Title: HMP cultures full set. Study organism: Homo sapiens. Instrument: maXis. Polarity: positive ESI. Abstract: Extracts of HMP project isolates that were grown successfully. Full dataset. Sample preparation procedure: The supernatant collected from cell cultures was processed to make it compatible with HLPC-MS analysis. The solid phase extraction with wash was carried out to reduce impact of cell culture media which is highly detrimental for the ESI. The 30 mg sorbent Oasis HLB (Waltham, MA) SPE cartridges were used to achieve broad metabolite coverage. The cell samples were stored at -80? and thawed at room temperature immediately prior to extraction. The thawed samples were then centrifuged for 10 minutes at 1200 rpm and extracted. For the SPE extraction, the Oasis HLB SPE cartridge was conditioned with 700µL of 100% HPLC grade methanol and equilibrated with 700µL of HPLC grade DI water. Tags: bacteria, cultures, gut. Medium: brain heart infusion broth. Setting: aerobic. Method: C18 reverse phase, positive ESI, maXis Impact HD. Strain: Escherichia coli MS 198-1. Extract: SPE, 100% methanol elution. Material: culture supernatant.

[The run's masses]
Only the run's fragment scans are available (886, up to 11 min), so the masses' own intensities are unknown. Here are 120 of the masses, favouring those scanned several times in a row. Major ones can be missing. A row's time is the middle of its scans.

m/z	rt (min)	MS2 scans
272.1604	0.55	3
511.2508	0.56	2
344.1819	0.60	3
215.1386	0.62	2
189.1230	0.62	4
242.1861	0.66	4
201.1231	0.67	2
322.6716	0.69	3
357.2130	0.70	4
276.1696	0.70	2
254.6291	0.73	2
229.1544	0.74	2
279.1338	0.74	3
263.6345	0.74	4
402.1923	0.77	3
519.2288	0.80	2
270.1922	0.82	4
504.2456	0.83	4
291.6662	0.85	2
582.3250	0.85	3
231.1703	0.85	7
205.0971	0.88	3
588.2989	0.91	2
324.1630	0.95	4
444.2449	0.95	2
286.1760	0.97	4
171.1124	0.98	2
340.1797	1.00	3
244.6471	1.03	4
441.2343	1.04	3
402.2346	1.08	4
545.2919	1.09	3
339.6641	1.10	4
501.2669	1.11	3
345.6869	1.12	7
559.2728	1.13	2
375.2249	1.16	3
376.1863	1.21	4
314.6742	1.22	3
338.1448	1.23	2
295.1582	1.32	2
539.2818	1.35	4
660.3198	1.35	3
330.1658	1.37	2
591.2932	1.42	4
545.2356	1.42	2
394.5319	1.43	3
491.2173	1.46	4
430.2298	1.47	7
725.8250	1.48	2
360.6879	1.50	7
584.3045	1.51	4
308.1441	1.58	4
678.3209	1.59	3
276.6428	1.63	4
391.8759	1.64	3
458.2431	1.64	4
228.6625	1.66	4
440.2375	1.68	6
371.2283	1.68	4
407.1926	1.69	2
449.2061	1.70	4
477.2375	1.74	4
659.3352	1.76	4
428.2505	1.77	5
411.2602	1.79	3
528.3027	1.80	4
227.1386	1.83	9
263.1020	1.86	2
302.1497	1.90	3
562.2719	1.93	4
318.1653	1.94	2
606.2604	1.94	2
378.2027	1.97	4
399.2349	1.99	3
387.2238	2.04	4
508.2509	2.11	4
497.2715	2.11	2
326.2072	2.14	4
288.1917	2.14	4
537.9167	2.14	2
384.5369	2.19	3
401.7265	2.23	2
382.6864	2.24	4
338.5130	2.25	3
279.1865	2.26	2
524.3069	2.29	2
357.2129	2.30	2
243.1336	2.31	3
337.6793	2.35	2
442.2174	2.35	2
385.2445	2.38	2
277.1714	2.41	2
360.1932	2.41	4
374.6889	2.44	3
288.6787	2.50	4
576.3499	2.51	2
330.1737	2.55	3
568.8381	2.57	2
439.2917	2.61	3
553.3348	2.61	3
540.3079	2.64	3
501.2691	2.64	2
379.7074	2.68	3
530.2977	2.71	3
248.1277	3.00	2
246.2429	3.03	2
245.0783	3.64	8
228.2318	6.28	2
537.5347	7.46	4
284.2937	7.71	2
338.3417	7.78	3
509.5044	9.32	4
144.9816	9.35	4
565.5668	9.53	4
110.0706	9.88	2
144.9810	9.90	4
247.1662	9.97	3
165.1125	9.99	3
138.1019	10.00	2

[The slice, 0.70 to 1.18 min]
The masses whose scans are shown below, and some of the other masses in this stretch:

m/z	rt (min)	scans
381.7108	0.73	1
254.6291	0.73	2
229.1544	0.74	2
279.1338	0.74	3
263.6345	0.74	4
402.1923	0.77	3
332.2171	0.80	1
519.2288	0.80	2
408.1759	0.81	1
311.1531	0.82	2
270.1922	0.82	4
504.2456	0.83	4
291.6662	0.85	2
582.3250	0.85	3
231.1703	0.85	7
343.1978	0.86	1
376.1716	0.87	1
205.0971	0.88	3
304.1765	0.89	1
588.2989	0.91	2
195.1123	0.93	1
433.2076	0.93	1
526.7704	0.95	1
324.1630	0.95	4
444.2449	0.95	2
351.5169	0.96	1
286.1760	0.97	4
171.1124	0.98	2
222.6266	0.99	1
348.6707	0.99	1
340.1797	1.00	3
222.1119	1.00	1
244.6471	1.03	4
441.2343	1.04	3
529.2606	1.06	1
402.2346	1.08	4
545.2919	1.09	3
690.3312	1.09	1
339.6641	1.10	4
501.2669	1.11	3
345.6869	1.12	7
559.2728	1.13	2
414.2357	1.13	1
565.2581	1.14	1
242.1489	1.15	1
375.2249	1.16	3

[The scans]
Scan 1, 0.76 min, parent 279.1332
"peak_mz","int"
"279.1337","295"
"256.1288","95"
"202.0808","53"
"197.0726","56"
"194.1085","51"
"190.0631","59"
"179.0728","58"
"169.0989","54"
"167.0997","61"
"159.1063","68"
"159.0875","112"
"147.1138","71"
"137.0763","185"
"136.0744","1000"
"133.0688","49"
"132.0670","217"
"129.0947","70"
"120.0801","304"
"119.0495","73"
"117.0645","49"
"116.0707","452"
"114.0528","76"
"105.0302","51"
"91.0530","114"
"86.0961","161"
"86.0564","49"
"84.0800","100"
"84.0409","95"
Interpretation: Likely formula C14H18N2O4 ([M+H]+, ion C14H19N2O4+). Class: Carboxylic acids and derivatives.
Peak formulas, by exact mass: 84.0800 C5H10N+ (loss of C9H9NO4); 86.0961 C5H12N+ (loss of C9H7NO4); 91.0530 C7H7+ (loss of C7H12N2O4); 105.0302 C2H5N2O3+ (loss of C12H14O); 116.0707 C5H10NO2+ (loss of C9H9NO2); 117.0645 C4H9N2O2+ (loss of C10H10O2); 119.0495 C8H7O+ (loss of C6H12N2O3); 120.0801 C8H10N+ (loss of C6H9NO4); 132.0670 C8H8N2+•; 136.0744 C8H10NO+ (loss of C6H9NO3); 190.0631 C14H8N+; 279.1337 precursor
Candidates for C14H18N2O4 [M+H]+, with the chance of each: tyrosyl-proline, NC(Cc1ccc(O)cc1)C(=O)N1CCCC1C(=O)O 0.40; C=CCC(NC(=O)C(N)Cc1ccc(O)cc1)C(=O)O 0.03; not listed 0.57

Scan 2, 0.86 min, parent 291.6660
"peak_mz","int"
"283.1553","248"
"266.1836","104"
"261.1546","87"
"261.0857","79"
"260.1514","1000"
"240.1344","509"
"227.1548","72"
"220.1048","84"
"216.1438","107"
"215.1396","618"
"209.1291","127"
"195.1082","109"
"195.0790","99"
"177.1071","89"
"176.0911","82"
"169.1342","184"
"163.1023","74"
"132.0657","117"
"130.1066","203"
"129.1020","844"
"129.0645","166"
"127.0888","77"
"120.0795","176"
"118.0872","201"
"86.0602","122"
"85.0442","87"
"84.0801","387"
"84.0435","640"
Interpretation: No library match. Formula: undetermined. Fragments with one fitting formula: 86.0602 C4H8NO+, 84.0801 C5H10N+. Commonly read as 84.0801 (lysine or pipecolate immonium), though other structures fit.

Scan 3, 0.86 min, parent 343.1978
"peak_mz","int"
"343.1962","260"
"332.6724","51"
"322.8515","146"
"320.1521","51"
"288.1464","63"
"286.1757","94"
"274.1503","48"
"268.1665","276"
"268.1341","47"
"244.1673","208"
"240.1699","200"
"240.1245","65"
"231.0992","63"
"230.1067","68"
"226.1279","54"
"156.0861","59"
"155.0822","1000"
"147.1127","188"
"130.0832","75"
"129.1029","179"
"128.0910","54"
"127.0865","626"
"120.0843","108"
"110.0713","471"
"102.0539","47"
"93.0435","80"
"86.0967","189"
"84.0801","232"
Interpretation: Likely formula C15H26N4O5 ([M+H]+, ion C15H27N4O5+). This scan alone may not settle the call.
Peak formulas, by exact mass: 84.0801 C5H10N+; 86.0967 C5H12N+; 93.0435 C5H5N2+; 102.0539 C4H8NO2+; 110.0713 C5H8N3+; 127.0865 C6H11N2O+; 129.1029 C6H13N2O+; 147.1127 C6H15N2O2+ (loss of C9H12N2O3); 155.0822 C7H11N2O2+ (loss of C8H16N2O3); 240.1699 C12H22N3O2+ (loss of C3H5NO3); 286.1757 C13H24N3O4+ (loss of C2H3NO); 343.1962 precursor

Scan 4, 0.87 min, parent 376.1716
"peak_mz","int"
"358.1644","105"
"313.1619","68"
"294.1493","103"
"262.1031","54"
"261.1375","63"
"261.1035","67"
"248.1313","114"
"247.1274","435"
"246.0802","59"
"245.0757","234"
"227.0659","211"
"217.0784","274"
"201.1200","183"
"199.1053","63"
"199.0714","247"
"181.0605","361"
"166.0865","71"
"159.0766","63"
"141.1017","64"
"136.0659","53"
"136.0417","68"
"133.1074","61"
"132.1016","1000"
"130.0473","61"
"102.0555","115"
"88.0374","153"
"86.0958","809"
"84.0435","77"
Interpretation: Likely formula C15H25N3O8 ([M+H]+, ion C15H26N3O8+). Class: Polypeptides.
Peak formulas, by exact mass: 84.0435 C4H6NO+; 86.0958 C5H12N+; 102.0555 C4H8NO2+; 132.1016 C6H14NO2+; 141.1017 C7H13N2O+; 159.0766 C6H11N2O3+; 166.0865 C9H12NO2+; 181.0605 C8H9N2O3+ (loss of C7H17NO5); 199.0714 C8H11N2O4+ (loss of C7H15NO4); 227.0659 C9H11N2O5+ (loss of C6H15NO3); 245.0757 C9H13N2O6+ (loss of C6H13NO2); 247.1274 C10H19N2O5+ (loss of C5H7NO3); 262.1031 C9H16N3O6+ (loss of C6H10O2)
Candidates for C15H25N3O8 [M+H]+, with the chance of each: Glu-Asp-Ile, CCC(C)C(NC(=O)C(CC(=O)O)NC(=O)C(N)CCC(=O)O)C(=O)O 0.06; Glu-Asp-Leu, CC(C)CC(NC(=O)C(CC(=O)O)NC(=O)C(N)CCC(=O)O)C(=O)O 0.04; not listed 0.90

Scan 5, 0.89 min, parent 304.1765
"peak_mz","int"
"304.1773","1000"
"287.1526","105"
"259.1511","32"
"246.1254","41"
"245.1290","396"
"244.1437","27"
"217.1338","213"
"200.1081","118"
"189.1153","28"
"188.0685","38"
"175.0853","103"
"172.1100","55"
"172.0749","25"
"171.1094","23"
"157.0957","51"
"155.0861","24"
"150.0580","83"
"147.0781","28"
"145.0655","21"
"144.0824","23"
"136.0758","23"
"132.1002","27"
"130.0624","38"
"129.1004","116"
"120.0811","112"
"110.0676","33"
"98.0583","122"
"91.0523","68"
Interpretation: [M+H]+ of C15H21N5O2; probably N=C(N)NCCCC1NC(=O)C(Cc2ccccc2)NC1=O or a near isomer. Class: Carboxylic acids and derivatives.
Peak formulas, by exact mass: 120.0811 C8H10N+ (loss of C7H12N4O2); 136.0758 C8H10NO+ (loss of C7H12N4O); 145.0655 C10H9O+ (loss of C5H13N5O); 155.0861 C12H11+ (loss of C3H11N5O2); 172.0749 C11H10NO+ (loss of C4H12N4O); 175.0853 C10H11N2O+ (loss of C5H11N3O); 217.1338 C13H17N2O+ (loss of C2H5N3O); 244.1437 C14H18N3O+ (loss of CH4N2O); 245.1290 C14H17N2O2+ (loss of CH5N3); 304.1773 precursor

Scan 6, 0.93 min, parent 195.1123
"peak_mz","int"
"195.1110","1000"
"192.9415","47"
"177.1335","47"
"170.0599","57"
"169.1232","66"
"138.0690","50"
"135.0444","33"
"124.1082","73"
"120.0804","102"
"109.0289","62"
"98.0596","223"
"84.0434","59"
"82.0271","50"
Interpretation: Tentative composition C10H15N2O2+.
Peak formulas, by exact mass: 84.0434 C4H6NO+ (loss of C6H9NO); 98.0596 C5H8NO+ (loss of C5H7NO); 109.0289 C6H5O2+ (loss of C4H10N2); 120.0804 C8H10N+ (loss of C2H5NO2); 135.0444 C8H7O2+ (loss of C2H8N2); 195.1110 precursor

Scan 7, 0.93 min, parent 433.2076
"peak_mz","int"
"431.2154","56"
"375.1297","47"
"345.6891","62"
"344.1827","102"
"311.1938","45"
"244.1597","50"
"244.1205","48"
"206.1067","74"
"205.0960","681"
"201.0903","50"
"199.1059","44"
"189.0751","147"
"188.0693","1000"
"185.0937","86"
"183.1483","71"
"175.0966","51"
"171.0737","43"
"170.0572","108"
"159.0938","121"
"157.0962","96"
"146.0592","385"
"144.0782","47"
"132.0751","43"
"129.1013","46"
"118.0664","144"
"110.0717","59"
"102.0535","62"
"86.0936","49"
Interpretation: Tentative composition C19H30N4NaO6+. Another ion of the same compound would help confirm this.
Peak formulas, by exact mass: 110.0717 C5H8N3+; 129.1013 C6H13N2O+; 144.0782 C8H11NNa+; 146.0592 C9H8NO+; 157.0962 C7H13N2O2+; 170.0572 C9H9NNaO+; 171.0737 C5H12N2NaO3+; 183.1483 C10H19N2O+; 185.0937 C11H14NaO+; 188.0693 C11H10NO2+; 201.0903 C13H13O2+; 205.0960 C11H13N2O2+

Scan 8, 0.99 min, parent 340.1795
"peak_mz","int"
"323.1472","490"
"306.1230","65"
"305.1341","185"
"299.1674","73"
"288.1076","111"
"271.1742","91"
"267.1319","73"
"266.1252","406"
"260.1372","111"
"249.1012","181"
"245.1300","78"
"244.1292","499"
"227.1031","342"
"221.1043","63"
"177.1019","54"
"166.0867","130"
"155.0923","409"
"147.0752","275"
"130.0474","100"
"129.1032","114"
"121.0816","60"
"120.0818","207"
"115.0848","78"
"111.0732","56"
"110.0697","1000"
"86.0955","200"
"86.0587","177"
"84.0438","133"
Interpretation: [M+H]+ of C18H21N5O2; probably Alogliptin, Cn1c(=O)cc(N2CCCC(N)C2)n(Cc2ccccc2C#N)c1=O or a near isomer. This scan alone may not settle the call.
Peak formulas, by exact mass: 84.0438 C4H6NO+; 86.0955 C5H12N+; 110.0697 C5H8N3+; 155.0923 C6H11N4O+ (loss of C12H11NO); 166.0867 C9H12NO2+ (loss of C9H10N4); 177.1019 C10H13N2O+ (loss of C8H9N3O); 221.1043 C10H13N4O2+ (loss of C8H9N); 227.1031 C13H13N3O+•; 244.1292 C13H16N4O+•; 249.1012 C16H13N2O+ (loss of C2H9N3O); 260.1372 C14H18N3O2+ (loss of C4H4N2); 323.1472 C18H19N4O2+ (loss of NH3)
Candidates for C18H21N5O2 [M+H]+, with the chance of each: Alogliptin, Cn1c(=O)cc(N2CCCC(N)C2)n(Cc2ccccc2C#N)c1=O 0.40; not listed 0.60

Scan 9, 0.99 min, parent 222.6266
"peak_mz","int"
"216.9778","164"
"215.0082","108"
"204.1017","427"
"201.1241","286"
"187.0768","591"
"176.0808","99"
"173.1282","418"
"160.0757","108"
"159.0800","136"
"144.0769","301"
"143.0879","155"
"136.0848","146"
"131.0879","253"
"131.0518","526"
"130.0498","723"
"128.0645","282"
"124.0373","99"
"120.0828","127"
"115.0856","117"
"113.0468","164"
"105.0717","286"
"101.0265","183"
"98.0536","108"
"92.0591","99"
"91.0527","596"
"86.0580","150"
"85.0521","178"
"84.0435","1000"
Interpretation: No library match. Formula: undetermined.

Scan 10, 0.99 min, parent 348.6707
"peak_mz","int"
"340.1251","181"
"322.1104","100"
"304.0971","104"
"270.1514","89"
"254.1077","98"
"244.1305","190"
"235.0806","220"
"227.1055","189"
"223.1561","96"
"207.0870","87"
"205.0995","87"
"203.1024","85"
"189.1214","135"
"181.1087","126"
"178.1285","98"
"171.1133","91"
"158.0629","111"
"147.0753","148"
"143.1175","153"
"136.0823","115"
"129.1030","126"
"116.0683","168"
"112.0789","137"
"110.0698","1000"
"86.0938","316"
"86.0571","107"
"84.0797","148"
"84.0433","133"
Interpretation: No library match. Formula: undetermined. Fragments with one fitting formula: 147.0753 C5H11N2O3+, 129.1030 C6H13N2O+, 84.0797 C5H10N+.

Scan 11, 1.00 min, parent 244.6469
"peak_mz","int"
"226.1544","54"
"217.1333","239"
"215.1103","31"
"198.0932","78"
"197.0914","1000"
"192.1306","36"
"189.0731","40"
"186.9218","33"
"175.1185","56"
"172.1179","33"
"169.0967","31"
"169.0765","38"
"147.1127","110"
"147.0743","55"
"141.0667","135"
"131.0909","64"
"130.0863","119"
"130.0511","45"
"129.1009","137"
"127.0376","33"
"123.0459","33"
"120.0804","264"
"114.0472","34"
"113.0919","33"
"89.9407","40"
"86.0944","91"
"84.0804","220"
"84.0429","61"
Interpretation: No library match. Formula: undetermined.

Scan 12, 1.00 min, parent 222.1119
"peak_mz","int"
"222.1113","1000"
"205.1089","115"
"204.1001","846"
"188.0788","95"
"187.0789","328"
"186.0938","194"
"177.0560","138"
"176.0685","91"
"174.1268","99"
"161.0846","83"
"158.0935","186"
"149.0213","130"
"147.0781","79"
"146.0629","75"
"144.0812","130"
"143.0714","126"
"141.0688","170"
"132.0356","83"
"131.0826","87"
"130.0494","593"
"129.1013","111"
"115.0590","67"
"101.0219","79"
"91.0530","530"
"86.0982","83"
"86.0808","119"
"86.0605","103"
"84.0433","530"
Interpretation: Likely formula C12H15NO3 ([M+H]+, ion C12H16NO3+).
Peak formulas, by exact mass: 84.0433 C4H6NO+ (loss of C8H10O2); 86.0605 C4H8NO+ (loss of C8H8O2); 91.0530 C7H7+ (loss of C5H9NO3); 101.0219 C4H5O3+ (loss of C8H11N); 130.0494 C5H8NO3+ (loss of C7H8); 141.0688 C11H9+; 143.0714 C10H9N+•; 144.0812 C10H10N+ (loss of C2H6O3); 204.1001 C12H14NO2+ (loss of H2O); 205.1089 C12H15NO2+•; 222.1113 precursor
Candidates for C12H15NO3 [M+H]+, with the chance of each: 5-amino-4-oxo-6-phenylhexanoic acid, NC(Cc1ccccc1)C(=O)CCC(=O)O 0.14; 4-amino-5-oxo-6-phenylhexanoic acid, NC(CCC(=O)O)C(=O)Cc1ccccc1 0.05; not listed 0.81

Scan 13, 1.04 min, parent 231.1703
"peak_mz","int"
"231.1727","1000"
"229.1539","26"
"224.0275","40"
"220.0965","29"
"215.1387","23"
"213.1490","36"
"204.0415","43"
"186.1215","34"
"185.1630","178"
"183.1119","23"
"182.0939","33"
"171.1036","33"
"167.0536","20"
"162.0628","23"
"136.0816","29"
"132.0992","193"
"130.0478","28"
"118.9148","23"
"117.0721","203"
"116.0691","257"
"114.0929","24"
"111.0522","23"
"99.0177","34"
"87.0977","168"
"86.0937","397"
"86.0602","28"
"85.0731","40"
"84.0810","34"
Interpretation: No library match. Formula: undetermined. Fragments with one fitting formula: 116.0691 C5H10NO2+, 86.0602 C4H8NO+, 84.0810 C5H10N+.

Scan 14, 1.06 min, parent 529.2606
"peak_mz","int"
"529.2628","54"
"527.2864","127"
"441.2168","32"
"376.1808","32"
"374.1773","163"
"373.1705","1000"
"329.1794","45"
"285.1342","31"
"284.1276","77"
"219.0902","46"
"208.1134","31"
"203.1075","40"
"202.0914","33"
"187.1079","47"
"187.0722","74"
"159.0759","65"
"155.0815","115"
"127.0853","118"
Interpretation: Likely formula C22H36N6O9 ([M+H]+, ion C22H37N6O9+).
Peak formulas, by exact mass: 127.0853 C6H11N2O+; 155.0815 C7H11N2O2+; 159.0759 C6H11N2O3+; 187.1079 C8H15N2O3+; 203.1075 C13H15O2+; 219.0902 C15H11N2+; 284.1276 C17H18NO3+; 373.1705 C15H25N4O7+ (loss of C7H12N2O2); 374.1773 C17H28NO8+ (loss of C5H9N5O); 529.2628 precursor

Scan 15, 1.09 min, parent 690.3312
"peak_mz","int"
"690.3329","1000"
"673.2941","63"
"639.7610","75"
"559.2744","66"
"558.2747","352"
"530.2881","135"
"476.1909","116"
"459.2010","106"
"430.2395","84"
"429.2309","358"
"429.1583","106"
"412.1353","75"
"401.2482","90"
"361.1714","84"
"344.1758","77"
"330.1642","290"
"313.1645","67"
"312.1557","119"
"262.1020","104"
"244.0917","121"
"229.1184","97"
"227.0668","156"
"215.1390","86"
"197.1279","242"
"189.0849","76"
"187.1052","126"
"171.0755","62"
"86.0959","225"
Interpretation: Likely formula C28H47N7O13 ([M+H]+, ion C28H48N7O13+).
Peak formulas, by exact mass: 86.0959 C5H12N+; 171.0755 C7H11N2O3+; 197.1279 C10H17N2O2+; 215.1390 C10H19N2O3+; 412.1353 C17H22N3O9+; 476.1909 C13H30N7O12+; 690.3329 precursor

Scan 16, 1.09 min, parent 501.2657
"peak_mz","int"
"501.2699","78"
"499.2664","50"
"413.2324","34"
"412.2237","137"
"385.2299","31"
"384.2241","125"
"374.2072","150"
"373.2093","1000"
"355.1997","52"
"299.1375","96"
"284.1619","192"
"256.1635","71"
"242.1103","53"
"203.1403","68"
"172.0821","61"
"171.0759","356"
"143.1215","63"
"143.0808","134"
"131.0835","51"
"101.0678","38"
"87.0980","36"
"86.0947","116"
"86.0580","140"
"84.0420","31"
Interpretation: Likely formula C21H36N6O8 ([M+H]+, ion C21H37N6O8+). This scan alone may not settle the call.
Peak formulas, by exact mass: 143.0808 C6H11N2O2+; 171.0759 C7H11N2O3+; 284.1619 C18H22NO2+; 374.2072 C20H28N3O4+; 384.2241 C17H30N5O5+ (loss of C4H7NO3)

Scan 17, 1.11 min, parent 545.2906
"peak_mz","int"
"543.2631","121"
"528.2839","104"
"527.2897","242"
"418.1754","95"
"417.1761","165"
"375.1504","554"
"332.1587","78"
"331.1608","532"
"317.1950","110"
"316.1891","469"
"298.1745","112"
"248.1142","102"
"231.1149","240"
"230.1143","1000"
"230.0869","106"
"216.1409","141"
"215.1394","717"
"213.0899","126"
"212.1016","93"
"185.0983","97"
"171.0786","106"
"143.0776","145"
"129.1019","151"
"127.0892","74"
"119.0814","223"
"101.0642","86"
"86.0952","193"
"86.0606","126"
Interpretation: Tentative composition C23H41N6O9+.
Peak formulas, by exact mass: 86.0606 C4H8NO+; 86.0952 C5H12N+; 119.0814 C4H11N2O2+; 129.1019 C6H13N2O+; 171.0786 C10H9N3+•; 212.1016 C9H14N3O3+; 213.0899 C14H13O2+; 215.1394 C10H19N2O3+; 248.1142 C11H14N5O2+; 298.1745 C14H24N3O4+; 316.1891 C19H26NO3+; 331.1608 C13H23N4O6+; 375.1504 C14H23N4O8+ (loss of C9H18N2O); 417.1761 C20H25N4O6+
Candidates for C23H40N6O9 [M+H]+, with the chance of each: CCC(C)C(N)C(=O)NC(C(=O)NC(C(=O)NC(CC(N)=O)C(=O)N1CCCC1C(=O)O)C(C)O)C(C)O 0.29; not listed 0.71

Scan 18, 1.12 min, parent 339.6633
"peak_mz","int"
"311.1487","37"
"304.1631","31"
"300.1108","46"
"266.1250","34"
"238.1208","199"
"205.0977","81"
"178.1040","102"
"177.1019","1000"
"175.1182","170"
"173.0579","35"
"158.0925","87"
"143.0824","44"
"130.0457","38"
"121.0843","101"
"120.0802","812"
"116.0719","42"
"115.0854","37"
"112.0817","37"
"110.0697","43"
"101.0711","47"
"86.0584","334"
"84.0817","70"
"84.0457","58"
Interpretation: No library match. Formula: undetermined. Fragments with one fitting formula: 120.0802 C8H10N+, 84.0817 C5H10N+. Commonly read as 120.0802 (phenylalanine immonium), though other structures fit.

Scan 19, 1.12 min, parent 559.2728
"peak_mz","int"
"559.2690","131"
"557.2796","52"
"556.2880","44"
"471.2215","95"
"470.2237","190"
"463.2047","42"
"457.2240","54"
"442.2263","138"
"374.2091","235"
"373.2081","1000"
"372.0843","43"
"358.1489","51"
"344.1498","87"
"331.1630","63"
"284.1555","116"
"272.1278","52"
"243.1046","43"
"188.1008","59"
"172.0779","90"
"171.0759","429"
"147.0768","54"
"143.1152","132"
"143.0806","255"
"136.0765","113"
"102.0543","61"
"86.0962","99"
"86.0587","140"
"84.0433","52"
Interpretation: Likely formula C23H38N6O10 ([M+H]+, ion C23H39N6O10+). This scan alone may not settle the call.
Peak formulas, by exact mass: 84.0433 C4H6NO+; 86.0962 C5H12N+; 102.0543 C4H8NO2+; 136.0765 C8H10NO+; 143.0806 C6H11N2O2+; 147.0768 C5H11N2O3+; 171.0759 C7H11N2O3+; 272.1278 C16H18NO3+; 284.1555 C8H22N5O6+; 331.1630 C18H23N2O4+; 358.1489 C16H24NO8+; 442.2263 C19H32N5O7+ (loss of C4H7NO3); 457.2240 C15H33N6O10+ (loss of C8H6); 470.2237 C20H32N5O8+ (loss of C3H7NO2); 471.2215 C19H31N6O8+ (loss of C4H8O2); 559.2690 precursor

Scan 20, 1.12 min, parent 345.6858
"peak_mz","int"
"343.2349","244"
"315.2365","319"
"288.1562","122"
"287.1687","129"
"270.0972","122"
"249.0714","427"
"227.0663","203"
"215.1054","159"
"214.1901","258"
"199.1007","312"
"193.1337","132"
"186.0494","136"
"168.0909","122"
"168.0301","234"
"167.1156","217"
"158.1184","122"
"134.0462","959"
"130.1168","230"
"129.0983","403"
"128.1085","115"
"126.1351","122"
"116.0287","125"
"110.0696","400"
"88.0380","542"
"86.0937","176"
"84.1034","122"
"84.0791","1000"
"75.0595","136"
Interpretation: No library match. Formula: undetermined. Fragments with one fitting formula: 88.0380 C3H6NO2+.

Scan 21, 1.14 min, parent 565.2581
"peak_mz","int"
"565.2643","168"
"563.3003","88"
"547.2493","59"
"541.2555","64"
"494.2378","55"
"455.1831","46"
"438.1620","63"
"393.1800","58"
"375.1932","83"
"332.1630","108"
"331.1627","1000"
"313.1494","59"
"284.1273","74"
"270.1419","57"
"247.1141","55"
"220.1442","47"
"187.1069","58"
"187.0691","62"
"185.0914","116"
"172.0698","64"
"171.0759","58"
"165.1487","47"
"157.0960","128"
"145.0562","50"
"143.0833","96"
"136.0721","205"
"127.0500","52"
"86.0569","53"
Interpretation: Likely formula C25H36N6O9 ([M+H]+, ion C25H37N6O9+). This scan alone may not settle the call.
Peak formulas, by exact mass: 127.0500 C5H7N2O2+; 136.0721 C3H10N3O3+; 157.0960 C7H13N2O2+; 171.0759 C7H11N2O3+; 185.0914 C8H13N2O3+; 187.1069 C8H15N2O3+; 220.1442 C12H18N3O+; 247.1141 C7H15N6O4+; 284.1273 C17H18NO3+; 393.1800 C23H25N2O4+; 547.2493 C25H35N6O8+ (loss of H2O); 565.2643 precursor

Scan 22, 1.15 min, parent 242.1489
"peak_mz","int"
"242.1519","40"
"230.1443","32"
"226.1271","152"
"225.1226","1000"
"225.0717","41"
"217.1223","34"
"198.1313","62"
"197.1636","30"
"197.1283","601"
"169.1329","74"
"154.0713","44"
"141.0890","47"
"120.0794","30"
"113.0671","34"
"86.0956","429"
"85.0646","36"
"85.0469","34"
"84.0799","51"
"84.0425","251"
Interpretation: Tentatively CC(C)CC1NC(=O)C(CCC(N)=O)NC1=O or a related isomer (C11H19N3O3, [M+H]+).
Peak formulas, by exact mass: 84.0799 C5H10N+ (loss of C6H10N2O3); 86.0956 C5H12N+ (loss of C6H8N2O3); 169.1329 C9H17N2O+ (loss of C2H3NO2); 197.1283 C10H17N2O2+ (loss of CH3NO); 225.1226 C11H17N2O3+ (loss of NH3); 242.1519 precursor

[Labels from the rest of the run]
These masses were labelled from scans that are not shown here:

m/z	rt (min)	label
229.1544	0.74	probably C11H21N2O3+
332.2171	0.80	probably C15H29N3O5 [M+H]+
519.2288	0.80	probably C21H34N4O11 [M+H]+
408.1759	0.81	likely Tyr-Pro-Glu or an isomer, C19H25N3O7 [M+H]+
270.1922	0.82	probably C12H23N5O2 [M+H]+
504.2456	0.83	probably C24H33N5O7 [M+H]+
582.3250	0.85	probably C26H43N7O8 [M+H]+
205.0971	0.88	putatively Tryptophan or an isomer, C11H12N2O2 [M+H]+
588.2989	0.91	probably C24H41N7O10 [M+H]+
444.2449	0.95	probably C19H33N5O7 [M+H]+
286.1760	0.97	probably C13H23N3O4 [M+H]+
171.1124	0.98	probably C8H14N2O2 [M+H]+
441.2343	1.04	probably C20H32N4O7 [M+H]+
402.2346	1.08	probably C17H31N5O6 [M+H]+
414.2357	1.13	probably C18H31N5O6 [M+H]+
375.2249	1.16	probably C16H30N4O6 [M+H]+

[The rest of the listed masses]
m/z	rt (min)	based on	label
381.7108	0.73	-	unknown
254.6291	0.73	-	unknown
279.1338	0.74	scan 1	probably C14H18N2O4 [M+H]+
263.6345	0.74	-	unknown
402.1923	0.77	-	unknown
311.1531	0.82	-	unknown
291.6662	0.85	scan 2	unknown
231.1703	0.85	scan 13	unknown
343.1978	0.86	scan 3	probably C15H26N4O5 [M+H]+
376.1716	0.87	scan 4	probably C15H25N3O8 [M+H]+
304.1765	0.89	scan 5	likely N=C(N)NCCCC1NC(=O)C(Cc2ccccc2)NC1=O or an isomer, C15H21N5O2 [M+H]+
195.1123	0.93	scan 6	tentatively C10H15N2O2+
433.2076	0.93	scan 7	tentatively C19H30N4NaO6+
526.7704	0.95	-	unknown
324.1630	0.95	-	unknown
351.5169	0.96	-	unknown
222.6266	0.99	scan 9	unknown
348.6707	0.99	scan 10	unknown
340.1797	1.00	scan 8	likely Alogliptin or an isomer, C18H21N5O2 [M+H]+
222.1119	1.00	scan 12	probably C12H15NO3 [M+H]+
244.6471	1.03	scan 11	unknown
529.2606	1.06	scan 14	probably C22H36N6O9 [M+H]+
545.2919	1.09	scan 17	tentatively C23H41N6O9+
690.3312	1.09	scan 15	probably C28H47N7O13 [M+H]+
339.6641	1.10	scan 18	unknown
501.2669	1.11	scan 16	probably C21H36N6O8 [M+H]+
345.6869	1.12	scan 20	unknown
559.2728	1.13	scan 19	probably C23H38N6O10 [M+H]+
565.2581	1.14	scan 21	probably C25H36N6O9 [M+H]+
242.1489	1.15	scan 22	tentatively CC(C)CC1NC(=O)C(CCC(N)=O)NC1=O or an isomer, C11H19N3O3 [M+H]+